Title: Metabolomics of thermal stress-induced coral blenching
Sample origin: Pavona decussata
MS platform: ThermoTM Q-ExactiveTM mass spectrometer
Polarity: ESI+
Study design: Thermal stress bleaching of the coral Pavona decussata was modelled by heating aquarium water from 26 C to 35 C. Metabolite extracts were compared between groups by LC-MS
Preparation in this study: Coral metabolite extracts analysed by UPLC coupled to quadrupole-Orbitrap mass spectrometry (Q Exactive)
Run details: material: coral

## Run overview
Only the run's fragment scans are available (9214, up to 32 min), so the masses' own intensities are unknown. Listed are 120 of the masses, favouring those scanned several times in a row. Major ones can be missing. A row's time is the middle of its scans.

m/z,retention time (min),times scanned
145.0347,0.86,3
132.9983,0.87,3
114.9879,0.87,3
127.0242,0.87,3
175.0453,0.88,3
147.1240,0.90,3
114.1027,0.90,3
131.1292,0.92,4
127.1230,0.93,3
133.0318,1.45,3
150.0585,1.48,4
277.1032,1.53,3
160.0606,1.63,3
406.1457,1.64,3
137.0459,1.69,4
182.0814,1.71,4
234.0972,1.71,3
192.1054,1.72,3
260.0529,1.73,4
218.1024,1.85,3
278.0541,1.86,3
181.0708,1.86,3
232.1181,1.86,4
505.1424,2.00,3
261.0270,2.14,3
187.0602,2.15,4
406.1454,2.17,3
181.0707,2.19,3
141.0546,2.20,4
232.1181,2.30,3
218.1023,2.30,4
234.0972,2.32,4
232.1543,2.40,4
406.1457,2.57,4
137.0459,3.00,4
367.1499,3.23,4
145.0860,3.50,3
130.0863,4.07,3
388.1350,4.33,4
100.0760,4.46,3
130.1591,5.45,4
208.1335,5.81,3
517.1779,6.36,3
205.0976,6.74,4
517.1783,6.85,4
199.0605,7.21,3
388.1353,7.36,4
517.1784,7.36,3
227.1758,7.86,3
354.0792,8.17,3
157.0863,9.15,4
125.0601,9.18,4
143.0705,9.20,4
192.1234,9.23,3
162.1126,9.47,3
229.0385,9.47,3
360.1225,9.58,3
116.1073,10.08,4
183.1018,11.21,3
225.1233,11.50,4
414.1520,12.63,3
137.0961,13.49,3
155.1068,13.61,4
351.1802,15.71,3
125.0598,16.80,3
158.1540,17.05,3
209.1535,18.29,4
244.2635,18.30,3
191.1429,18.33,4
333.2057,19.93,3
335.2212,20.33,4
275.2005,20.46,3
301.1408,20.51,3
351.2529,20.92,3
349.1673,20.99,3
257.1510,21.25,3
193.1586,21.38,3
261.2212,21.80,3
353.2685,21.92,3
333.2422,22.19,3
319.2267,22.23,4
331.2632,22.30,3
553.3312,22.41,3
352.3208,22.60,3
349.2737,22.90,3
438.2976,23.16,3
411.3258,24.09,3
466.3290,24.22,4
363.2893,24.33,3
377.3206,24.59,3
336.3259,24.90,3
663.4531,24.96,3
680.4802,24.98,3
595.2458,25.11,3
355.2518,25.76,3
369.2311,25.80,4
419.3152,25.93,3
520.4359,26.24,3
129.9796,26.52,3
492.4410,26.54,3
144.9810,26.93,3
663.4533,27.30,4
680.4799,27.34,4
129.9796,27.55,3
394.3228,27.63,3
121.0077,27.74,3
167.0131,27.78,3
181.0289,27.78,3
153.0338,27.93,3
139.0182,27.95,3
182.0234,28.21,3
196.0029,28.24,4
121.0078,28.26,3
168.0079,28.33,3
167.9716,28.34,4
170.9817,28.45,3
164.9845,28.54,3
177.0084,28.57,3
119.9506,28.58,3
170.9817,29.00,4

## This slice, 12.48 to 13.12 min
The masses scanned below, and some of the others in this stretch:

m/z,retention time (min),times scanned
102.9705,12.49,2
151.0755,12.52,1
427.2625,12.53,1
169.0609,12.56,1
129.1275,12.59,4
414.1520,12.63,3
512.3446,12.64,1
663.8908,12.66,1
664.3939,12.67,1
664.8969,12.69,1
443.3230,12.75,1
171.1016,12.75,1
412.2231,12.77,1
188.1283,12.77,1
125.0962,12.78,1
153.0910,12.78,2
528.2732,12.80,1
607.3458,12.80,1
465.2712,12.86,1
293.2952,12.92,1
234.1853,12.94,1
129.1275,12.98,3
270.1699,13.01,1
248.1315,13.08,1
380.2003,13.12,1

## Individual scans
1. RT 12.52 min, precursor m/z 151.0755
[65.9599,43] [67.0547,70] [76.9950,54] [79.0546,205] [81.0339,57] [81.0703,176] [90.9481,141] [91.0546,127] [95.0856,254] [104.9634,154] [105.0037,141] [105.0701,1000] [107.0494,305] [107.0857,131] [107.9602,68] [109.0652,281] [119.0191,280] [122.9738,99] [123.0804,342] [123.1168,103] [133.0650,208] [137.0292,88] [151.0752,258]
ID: Ion formula C9H11O2+; adduct and structure open. Confidence 1.00.
Peak assignments:
67.0547 C5H7+
79.0546 C6H7+
81.0339 C5H5O+
81.0703 C6H9+
91.0546 C7H7+
95.0856 C7H11+
105.0701 C8H9+
107.0494 C7H7O+
107.0857 C8H11+
109.0652 C7H9O+
123.0804 C8H11O+
133.0650 C9H9O+
151.0752 C9H11O2+ precursor

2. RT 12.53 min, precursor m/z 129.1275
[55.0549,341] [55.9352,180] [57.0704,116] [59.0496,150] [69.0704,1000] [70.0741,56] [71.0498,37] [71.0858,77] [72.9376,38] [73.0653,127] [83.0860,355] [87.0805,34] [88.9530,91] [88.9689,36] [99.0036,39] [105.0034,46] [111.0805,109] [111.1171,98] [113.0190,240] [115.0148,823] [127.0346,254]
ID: Likely formula C8H16O ([M+H]+, ion C8H17O+). Confidence 0.94.
Candidates for C8H16O [M+H]+, with the chance of each:
1-Octen-3-ol, C=CC(O)CCCCC 0.44
something else 0.56
Peak assignments:
55.0549 C4H7+
57.0704 C4H9+
59.0496 C3H7O+
69.0704 C5H9+
71.0858 C5H11+
73.0653 C4H9O+
83.0860 C6H11+
111.1171 C8H15+

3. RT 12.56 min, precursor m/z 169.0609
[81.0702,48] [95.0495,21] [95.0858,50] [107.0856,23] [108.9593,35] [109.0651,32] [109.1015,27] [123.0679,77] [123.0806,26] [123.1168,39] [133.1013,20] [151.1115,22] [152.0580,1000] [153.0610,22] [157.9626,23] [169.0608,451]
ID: Likely formula C7H8N2O3 ([M+H]+, ion C7H9N2O3+). Confidence 1.00.
Candidates for C7H8N2O3 [M+H]+, with the chance of each:
2-methoxy-5-nitroaniline, COc1ccc([N+](=O)[O-])cc1N 0.35
2-Methoxy-4-nitroaniline, COc1cc([N+](=O)[O-])ccc1N 0.27
something else 0.38
Peak assignments:
81.0702 C6H9+
152.0580 C7H8N2O2+•
169.0608 C7H9N2O3+ precursor

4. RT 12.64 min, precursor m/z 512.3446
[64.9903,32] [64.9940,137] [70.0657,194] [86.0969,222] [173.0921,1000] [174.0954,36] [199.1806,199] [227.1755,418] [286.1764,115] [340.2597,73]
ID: Likely formula C25H45N5O6 ([M+H]+, ion C25H46N5O6+). Confidence 0.99.
Peak assignments:
70.0657 C4H8N+
86.0969 C5H12N+
173.0921 C7H13N2O3+
199.1806 C11H23N2O+
227.1755 C12H23N2O2+
286.1764 C13H24N3O4+
340.2597 C18H34N3O3+

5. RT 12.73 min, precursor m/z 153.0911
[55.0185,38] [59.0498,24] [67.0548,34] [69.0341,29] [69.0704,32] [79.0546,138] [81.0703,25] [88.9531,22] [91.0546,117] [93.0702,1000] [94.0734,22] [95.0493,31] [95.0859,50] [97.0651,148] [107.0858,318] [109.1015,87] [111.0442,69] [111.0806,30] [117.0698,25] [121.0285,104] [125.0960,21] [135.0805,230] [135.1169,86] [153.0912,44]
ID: Ion formula C9H13O2+; adduct and structure open. Confidence 1.00.
Peak assignments:
79.0546 C6H7+
91.0546 C7H7+
93.0702 C7H9+
95.0859 C7H11+
97.0651 C6H9O+
107.0858 C8H11+
109.1015 C8H13+
111.0442 C6H7O2+
135.0805 C9H11O+
153.0912 C9H13O2+ precursor

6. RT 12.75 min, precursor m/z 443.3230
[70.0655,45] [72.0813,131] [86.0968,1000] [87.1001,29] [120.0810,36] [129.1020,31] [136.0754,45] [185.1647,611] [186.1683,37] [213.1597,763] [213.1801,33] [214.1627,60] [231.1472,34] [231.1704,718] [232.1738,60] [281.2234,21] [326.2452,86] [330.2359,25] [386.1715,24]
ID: Likely formula C22H42N4O5 ([M+H]+, ion C22H43N4O5+). Confidence 0.96. Class: Polypeptides.
Candidates for C22H42N4O5 [M+H]+, with the chance of each:
CC(C)CC(NC(=O)C(NC(=O)C(CC(C)C)NC(=O)C(N)C(C)C)C(C)C)C(=O)O 0.11
something else 0.89
Peak assignments:
70.0655 C4H8N+
72.0813 C4H10N+
86.0968 C5H12N+
136.0754 C8H10NO+
185.1647 C10H21N2O+
213.1597 C11H21N2O2+
231.1704 C11H23N2O3+
326.2452 C17H32N3O3+

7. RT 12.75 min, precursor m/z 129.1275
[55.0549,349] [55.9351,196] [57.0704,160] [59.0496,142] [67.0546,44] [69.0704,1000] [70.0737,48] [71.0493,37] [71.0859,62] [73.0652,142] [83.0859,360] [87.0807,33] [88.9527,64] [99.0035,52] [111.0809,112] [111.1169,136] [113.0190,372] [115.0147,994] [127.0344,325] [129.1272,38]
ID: Likely formula C8H16O ([M+H]+, ion C8H17O+). Confidence 0.95.
Candidates for C8H16O [M+H]+, with the chance of each:
1-Octen-3-ol, C=CC(O)CCCCC 0.44
something else 0.56
Peak assignments:
55.0549 C4H7+
57.0704 C4H9+
59.0496 C3H7O+
67.0546 C5H7+
69.0704 C5H9+
71.0859 C5H11+
73.0652 C4H9O+
83.0859 C6H11+
111.1169 C8H15+
129.1272 C8H17O+ precursor

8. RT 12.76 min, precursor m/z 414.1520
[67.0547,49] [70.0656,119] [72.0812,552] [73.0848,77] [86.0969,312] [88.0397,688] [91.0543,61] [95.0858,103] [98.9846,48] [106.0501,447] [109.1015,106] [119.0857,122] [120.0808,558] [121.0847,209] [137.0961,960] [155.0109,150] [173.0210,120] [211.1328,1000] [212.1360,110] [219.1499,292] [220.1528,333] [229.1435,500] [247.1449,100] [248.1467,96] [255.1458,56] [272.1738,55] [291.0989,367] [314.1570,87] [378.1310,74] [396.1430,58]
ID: A weak lead: LPS 9:1;O, C15H28NO10P, [M+H]+. Confidence 0.72.
Peak assignments:
67.0547 C5H7+
70.0656 C4H8N+
72.0812 C4H10N+
86.0969 C5H12N+
88.0397 C3H6NO2+
91.0543 C7H7+
95.0858 C7H11+
98.9846 H4O4P+
106.0501 C3H8NO3+
109.1015 C8H13+
119.0857 C9H11+
120.0808 C8H10N+
137.0961 C9H13O+
155.0109 C3H8O5P+
173.0210 C3H10O6P+
211.1328 C12H19O3+
229.1435 C12H21O4+
291.0989 C12H20O6P+
378.1310 C15H25NO8P+
396.1430 C15H27NO9P+

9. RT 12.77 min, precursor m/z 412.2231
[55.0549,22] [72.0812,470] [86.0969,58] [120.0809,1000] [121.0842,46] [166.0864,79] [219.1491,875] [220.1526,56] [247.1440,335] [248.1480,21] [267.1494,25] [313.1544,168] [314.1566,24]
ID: Likely formula C23H29N3O4 ([M+H]+, ion C23H30N3O4+). Confidence 0.99.
Peak assignments:
72.0812 C4H10N+
86.0969 C5H12N+
120.0809 C8H10N+
166.0864 C9H12NO2+
219.1491 C13H19N2O+
247.1440 C14H19N2O2+
313.1544 C18H21N2O3+

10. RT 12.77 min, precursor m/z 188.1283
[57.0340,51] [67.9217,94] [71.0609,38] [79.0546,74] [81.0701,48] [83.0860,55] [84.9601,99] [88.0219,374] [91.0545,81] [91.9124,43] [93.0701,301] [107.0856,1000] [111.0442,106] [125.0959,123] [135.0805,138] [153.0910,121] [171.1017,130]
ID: Likely formula C9H14O3 ([M+NH4]+, ion C9H18NO3+). Confidence 0.95.
Peak assignments:
57.0340 C3H5O+
79.0546 C6H7+
81.0701 C6H9+
83.0860 C6H11+
91.0545 C7H7+
93.0701 C7H9+
107.0856 C8H11+
111.0442 C6H7O2+
125.0959 C8H13O+
135.0805 C9H11O+
153.0910 C9H13O2+
171.1017 C9H15O3+

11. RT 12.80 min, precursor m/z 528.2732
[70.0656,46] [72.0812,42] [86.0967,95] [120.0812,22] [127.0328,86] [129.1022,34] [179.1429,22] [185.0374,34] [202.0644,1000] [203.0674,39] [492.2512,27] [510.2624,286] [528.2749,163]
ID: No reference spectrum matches. Formula: undetermined. Mass differences fit H2O to 510.2624. By mass alone: 86.0967 C5H12N+.

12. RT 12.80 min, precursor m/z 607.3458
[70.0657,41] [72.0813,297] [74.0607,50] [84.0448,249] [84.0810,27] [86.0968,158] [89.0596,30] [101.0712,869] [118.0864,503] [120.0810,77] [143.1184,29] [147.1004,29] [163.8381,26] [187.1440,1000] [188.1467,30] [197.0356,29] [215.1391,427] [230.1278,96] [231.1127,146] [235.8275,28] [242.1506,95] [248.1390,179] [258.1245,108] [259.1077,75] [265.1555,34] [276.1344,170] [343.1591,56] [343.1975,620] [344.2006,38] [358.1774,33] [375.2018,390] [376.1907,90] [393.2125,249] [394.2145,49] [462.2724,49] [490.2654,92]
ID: Likely formula C29H46N6O8 ([M+H]+, ion C29H47N6O8+). Confidence 0.98. Class: Carboxylic acids and derivatives.
Candidates for C29H46N6O8 [M+H]+, with the chance of each:
CC(C)CC(NC(=O)C(N)C(C)O)C(=O)NC(CCC(N)=O)C(=O)NC(Cc1ccccc1)C(=O)NC(C(=O)O)C(C)C (in silico) 0.06
CCC(C)C(NC(=O)C(N)C(C)O)C(=O)NC(CCC(N)=O)C(=O)NC(Cc1ccccc1)C(=O)NC(C(=O)O)C(C)C (in silico) 0.06
something else 0.88
Peak assignments:
70.0657 C4H8N+
72.0813 C4H10N+
74.0607 C3H8NO+
84.0448 C4H6NO+
86.0968 C5H12N+
101.0712 C4H9N2O+
118.0864 C5H12NO2+
120.0810 C8H10N+
187.1440 C9H19N2O2+
215.1391 C10H19N2O3+
231.1127 C13H15N2O2+
242.1506 C11H20N3O3+
248.1390 C13H18N3O2+
258.1245 C14H16N3O2+
259.1077 C14H15N2O3+
276.1344 C14H18N3O3+
343.1591 C9H23N6O8+
343.1975 C15H27N4O5+
375.2018 C18H31O8+
462.2724 C23H36N5O5+
490.2654 C24H36N5O6+

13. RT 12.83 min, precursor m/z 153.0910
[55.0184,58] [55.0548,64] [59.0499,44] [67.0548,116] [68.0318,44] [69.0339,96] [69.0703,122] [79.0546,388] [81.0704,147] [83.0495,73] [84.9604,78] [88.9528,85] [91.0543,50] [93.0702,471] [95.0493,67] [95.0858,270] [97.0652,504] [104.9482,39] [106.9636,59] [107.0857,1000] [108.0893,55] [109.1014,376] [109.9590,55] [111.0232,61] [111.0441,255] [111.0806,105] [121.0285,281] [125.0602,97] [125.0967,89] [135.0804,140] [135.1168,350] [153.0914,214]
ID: Comes out with scan 10, and the two masses fit one molecule, C9H14O3, as [M+NH4]+ there and [M+H-H2O]+ here. That would make the ion C9H13O2+.
Candidates for C9H12O2 [M+H]+, with the chance of each:
2-Propenyl 2,4-hexadienoate, C=CCOC(=O)C=CC=CC 0.07
[(2Z,4Z)-hepta-2,4,6-trienyl] acetate, C=CC=CC=CCOC(C)=O 0.04
something else 0.89
Peak assignments:
55.0184 C3H3O+
55.0548 C4H7+
59.0499 C3H7O+
67.0548 C5H7+
69.0339 C4H5O+
69.0703 C5H9+
79.0546 C6H7+
81.0704 C6H9+
83.0495 C5H7O+
91.0543 C7H7+
93.0702 C7H9+
95.0493 C6H7O+
95.0858 C7H11+
97.0652 C6H9O+
107.0857 C8H11+
109.1014 C8H13+
111.0441 C6H7O2+
111.0806 C7H11O+
125.0602 C7H9O2+
125.0967 C8H13O+
135.0804 C9H11O+
153.0914 C9H13O2+ precursor

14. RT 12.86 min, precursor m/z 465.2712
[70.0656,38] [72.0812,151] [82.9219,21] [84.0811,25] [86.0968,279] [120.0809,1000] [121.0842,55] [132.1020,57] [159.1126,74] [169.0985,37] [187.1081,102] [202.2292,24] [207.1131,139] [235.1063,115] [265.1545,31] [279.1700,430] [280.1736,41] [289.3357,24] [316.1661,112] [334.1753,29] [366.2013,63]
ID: Likely formula C23H36N4O6 ([M+H]+, ion C23H37N4O6+). Confidence 0.97.
Candidates for C23H36N4O6 [M+H]+, with the chance of each:
CC(C)CC(NC(=O)C(Cc1ccccc1)NC(=O)C(CO)NC(=O)C(N)C(C)C)C(=O)O (in silico) 0.11
CCC(C)C(NC(=O)C(Cc1ccccc1)NC(=O)C(CO)NC(=O)C(N)C(C)C)C(=O)O (in silico) 0.05
something else 0.84
Peak assignments:
72.0812 C4H10N+
86.0968 C5H12N+
120.0809 C8H10N+
132.1020 C6H14NO2+
159.1126 C7H15N2O2+
187.1081 C8H15N2O3+
207.1131 C11H15N2O2+
279.1700 C15H23N2O3+
316.1661 C17H22N3O3+

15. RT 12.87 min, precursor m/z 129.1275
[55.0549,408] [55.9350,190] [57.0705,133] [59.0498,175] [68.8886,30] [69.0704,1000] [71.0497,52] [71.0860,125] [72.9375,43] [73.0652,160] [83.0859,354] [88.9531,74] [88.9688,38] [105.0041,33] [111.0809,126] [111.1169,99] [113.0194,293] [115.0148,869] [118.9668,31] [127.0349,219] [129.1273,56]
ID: Likely formula C8H16O ([M+H]+, ion C8H17O+). Confidence 0.94.
Candidates for C8H16O [M+H]+, with the chance of each:
1-Octen-3-ol, C=CC(O)CCCCC 0.44
something else 0.56
Peak assignments:
55.0549 C4H7+
57.0705 C4H9+
59.0498 C3H7O+
69.0704 C5H9+
71.0497 C4H7O+
71.0860 C5H11+
73.0652 C4H9O+
83.0859 C6H11+
111.1169 C8H15+
129.1273 C8H17O+ precursor

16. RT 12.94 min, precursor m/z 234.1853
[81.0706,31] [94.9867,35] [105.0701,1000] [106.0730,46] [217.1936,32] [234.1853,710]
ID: Ion formula C15H24NO+; adduct and structure open. Confidence 0.99.
Peak assignments:
105.0701 C8H9+
234.1853 C15H24NO+ precursor

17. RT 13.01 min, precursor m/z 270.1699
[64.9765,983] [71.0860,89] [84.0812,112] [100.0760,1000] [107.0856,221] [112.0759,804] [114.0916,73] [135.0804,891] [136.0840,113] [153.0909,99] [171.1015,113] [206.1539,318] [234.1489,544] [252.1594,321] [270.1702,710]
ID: Likely formula C14H23NO4 ([M+H]+, ion C14H24NO4+). Confidence 0.93.
Peak assignments:
71.0860 C5H11+
84.0812 C5H10N+
100.0760 C5H10NO+
107.0856 C8H11+
112.0759 C6H10NO+
114.0916 C6H12NO+
135.0804 C9H11O+
153.0909 C9H13O2+
171.1015 C9H15O3+
206.1539 C13H20NO+
234.1489 C14H20NO2+
252.1594 C14H22NO3+
270.1702 C14H24NO4+ precursor

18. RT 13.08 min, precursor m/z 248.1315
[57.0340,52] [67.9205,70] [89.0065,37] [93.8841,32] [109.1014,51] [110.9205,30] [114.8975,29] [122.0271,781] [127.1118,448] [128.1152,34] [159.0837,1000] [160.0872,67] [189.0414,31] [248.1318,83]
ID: Likely formula C11H21NO3S ([M+H]+, ion C11H22NO3S+). Confidence 0.98.
Candidates for C11H21NO3S [M+H]+, with the chance of each:
CCCCCC(=O)CCSCC(N)C(=O)O (in silico) 0.10
something else 0.90
Peak assignments:
57.0340 C3H5O+
109.1014 C8H13+
122.0271 C3H8NO2S+
127.1118 C8H15O+
159.0837 C8H15OS+
248.1318 C11H22NO3S+ precursor

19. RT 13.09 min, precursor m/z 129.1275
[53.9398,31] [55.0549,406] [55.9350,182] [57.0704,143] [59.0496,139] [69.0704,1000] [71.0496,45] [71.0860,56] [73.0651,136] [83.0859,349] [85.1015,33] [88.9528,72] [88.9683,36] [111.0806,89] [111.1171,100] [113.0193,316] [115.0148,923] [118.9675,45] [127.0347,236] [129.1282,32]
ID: Likely formula C8H16O ([M+H]+, ion C8H17O+). Confidence 0.95.
Candidates for C8H16O [M+H]+, with the chance of each:
1-Octen-3-ol, C=CC(O)CCCCC 0.44
something else 0.56
Peak assignments:
55.0549 C4H7+
57.0704 C4H9+
59.0496 C3H7O+
69.0704 C5H9+
71.0496 C4H7O+
71.0860 C5H11+
73.0651 C4H9O+
83.0859 C6H11+
111.1171 C8H15+
129.1282 C8H17O+ precursor

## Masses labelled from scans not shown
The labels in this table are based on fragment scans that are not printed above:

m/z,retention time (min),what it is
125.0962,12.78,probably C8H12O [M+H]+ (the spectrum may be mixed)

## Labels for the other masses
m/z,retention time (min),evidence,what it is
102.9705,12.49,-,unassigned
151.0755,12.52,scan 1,C9H11O2+
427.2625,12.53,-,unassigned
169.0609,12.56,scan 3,probably C7H8N2O3 [M+H]+
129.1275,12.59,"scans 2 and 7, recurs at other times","probably C8H16O [M+H]+ (perhaps background, or a peak's tail)"
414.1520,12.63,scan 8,"tentatively LPS 9:1;O, C15H28NO10P [M+H]+"
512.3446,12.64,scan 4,probably C25H45N5O6 [M+H]+
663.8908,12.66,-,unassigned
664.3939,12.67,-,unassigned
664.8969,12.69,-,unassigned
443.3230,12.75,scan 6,probably C22H42N4O5 [M+H]+
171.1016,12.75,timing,probably [M+H]+ of the molecule that gives 188.1283 (C9H14O3)
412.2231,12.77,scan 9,probably C23H29N3O4 [M+H]+
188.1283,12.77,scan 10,probably C9H14O3 [M+NH4]+
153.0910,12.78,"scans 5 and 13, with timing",probably [M+H-H2O]+ of the molecule that gives 188.1283 (C9H14O3)
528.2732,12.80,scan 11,unassigned
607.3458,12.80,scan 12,probably C29H46N6O8 [M+H]+
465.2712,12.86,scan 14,probably C23H36N4O6 [M+H]+
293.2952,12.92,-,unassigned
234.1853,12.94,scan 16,C15H24NO+
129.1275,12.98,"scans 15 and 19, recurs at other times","probably C8H16O [M+H]+ (perhaps background, or a peak's tail)"
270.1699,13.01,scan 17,probably C14H23NO4 [M+H]+
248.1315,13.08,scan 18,probably C11H21NO3S [M+H]+
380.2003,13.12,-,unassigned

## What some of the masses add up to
- At 12.77 min, 3 masses probably come from one molecule, C9H14O3: 188.1283 [M+NH4]+, 171.1016 [M+H]+ and 153.0910 [M+H-H2O]+.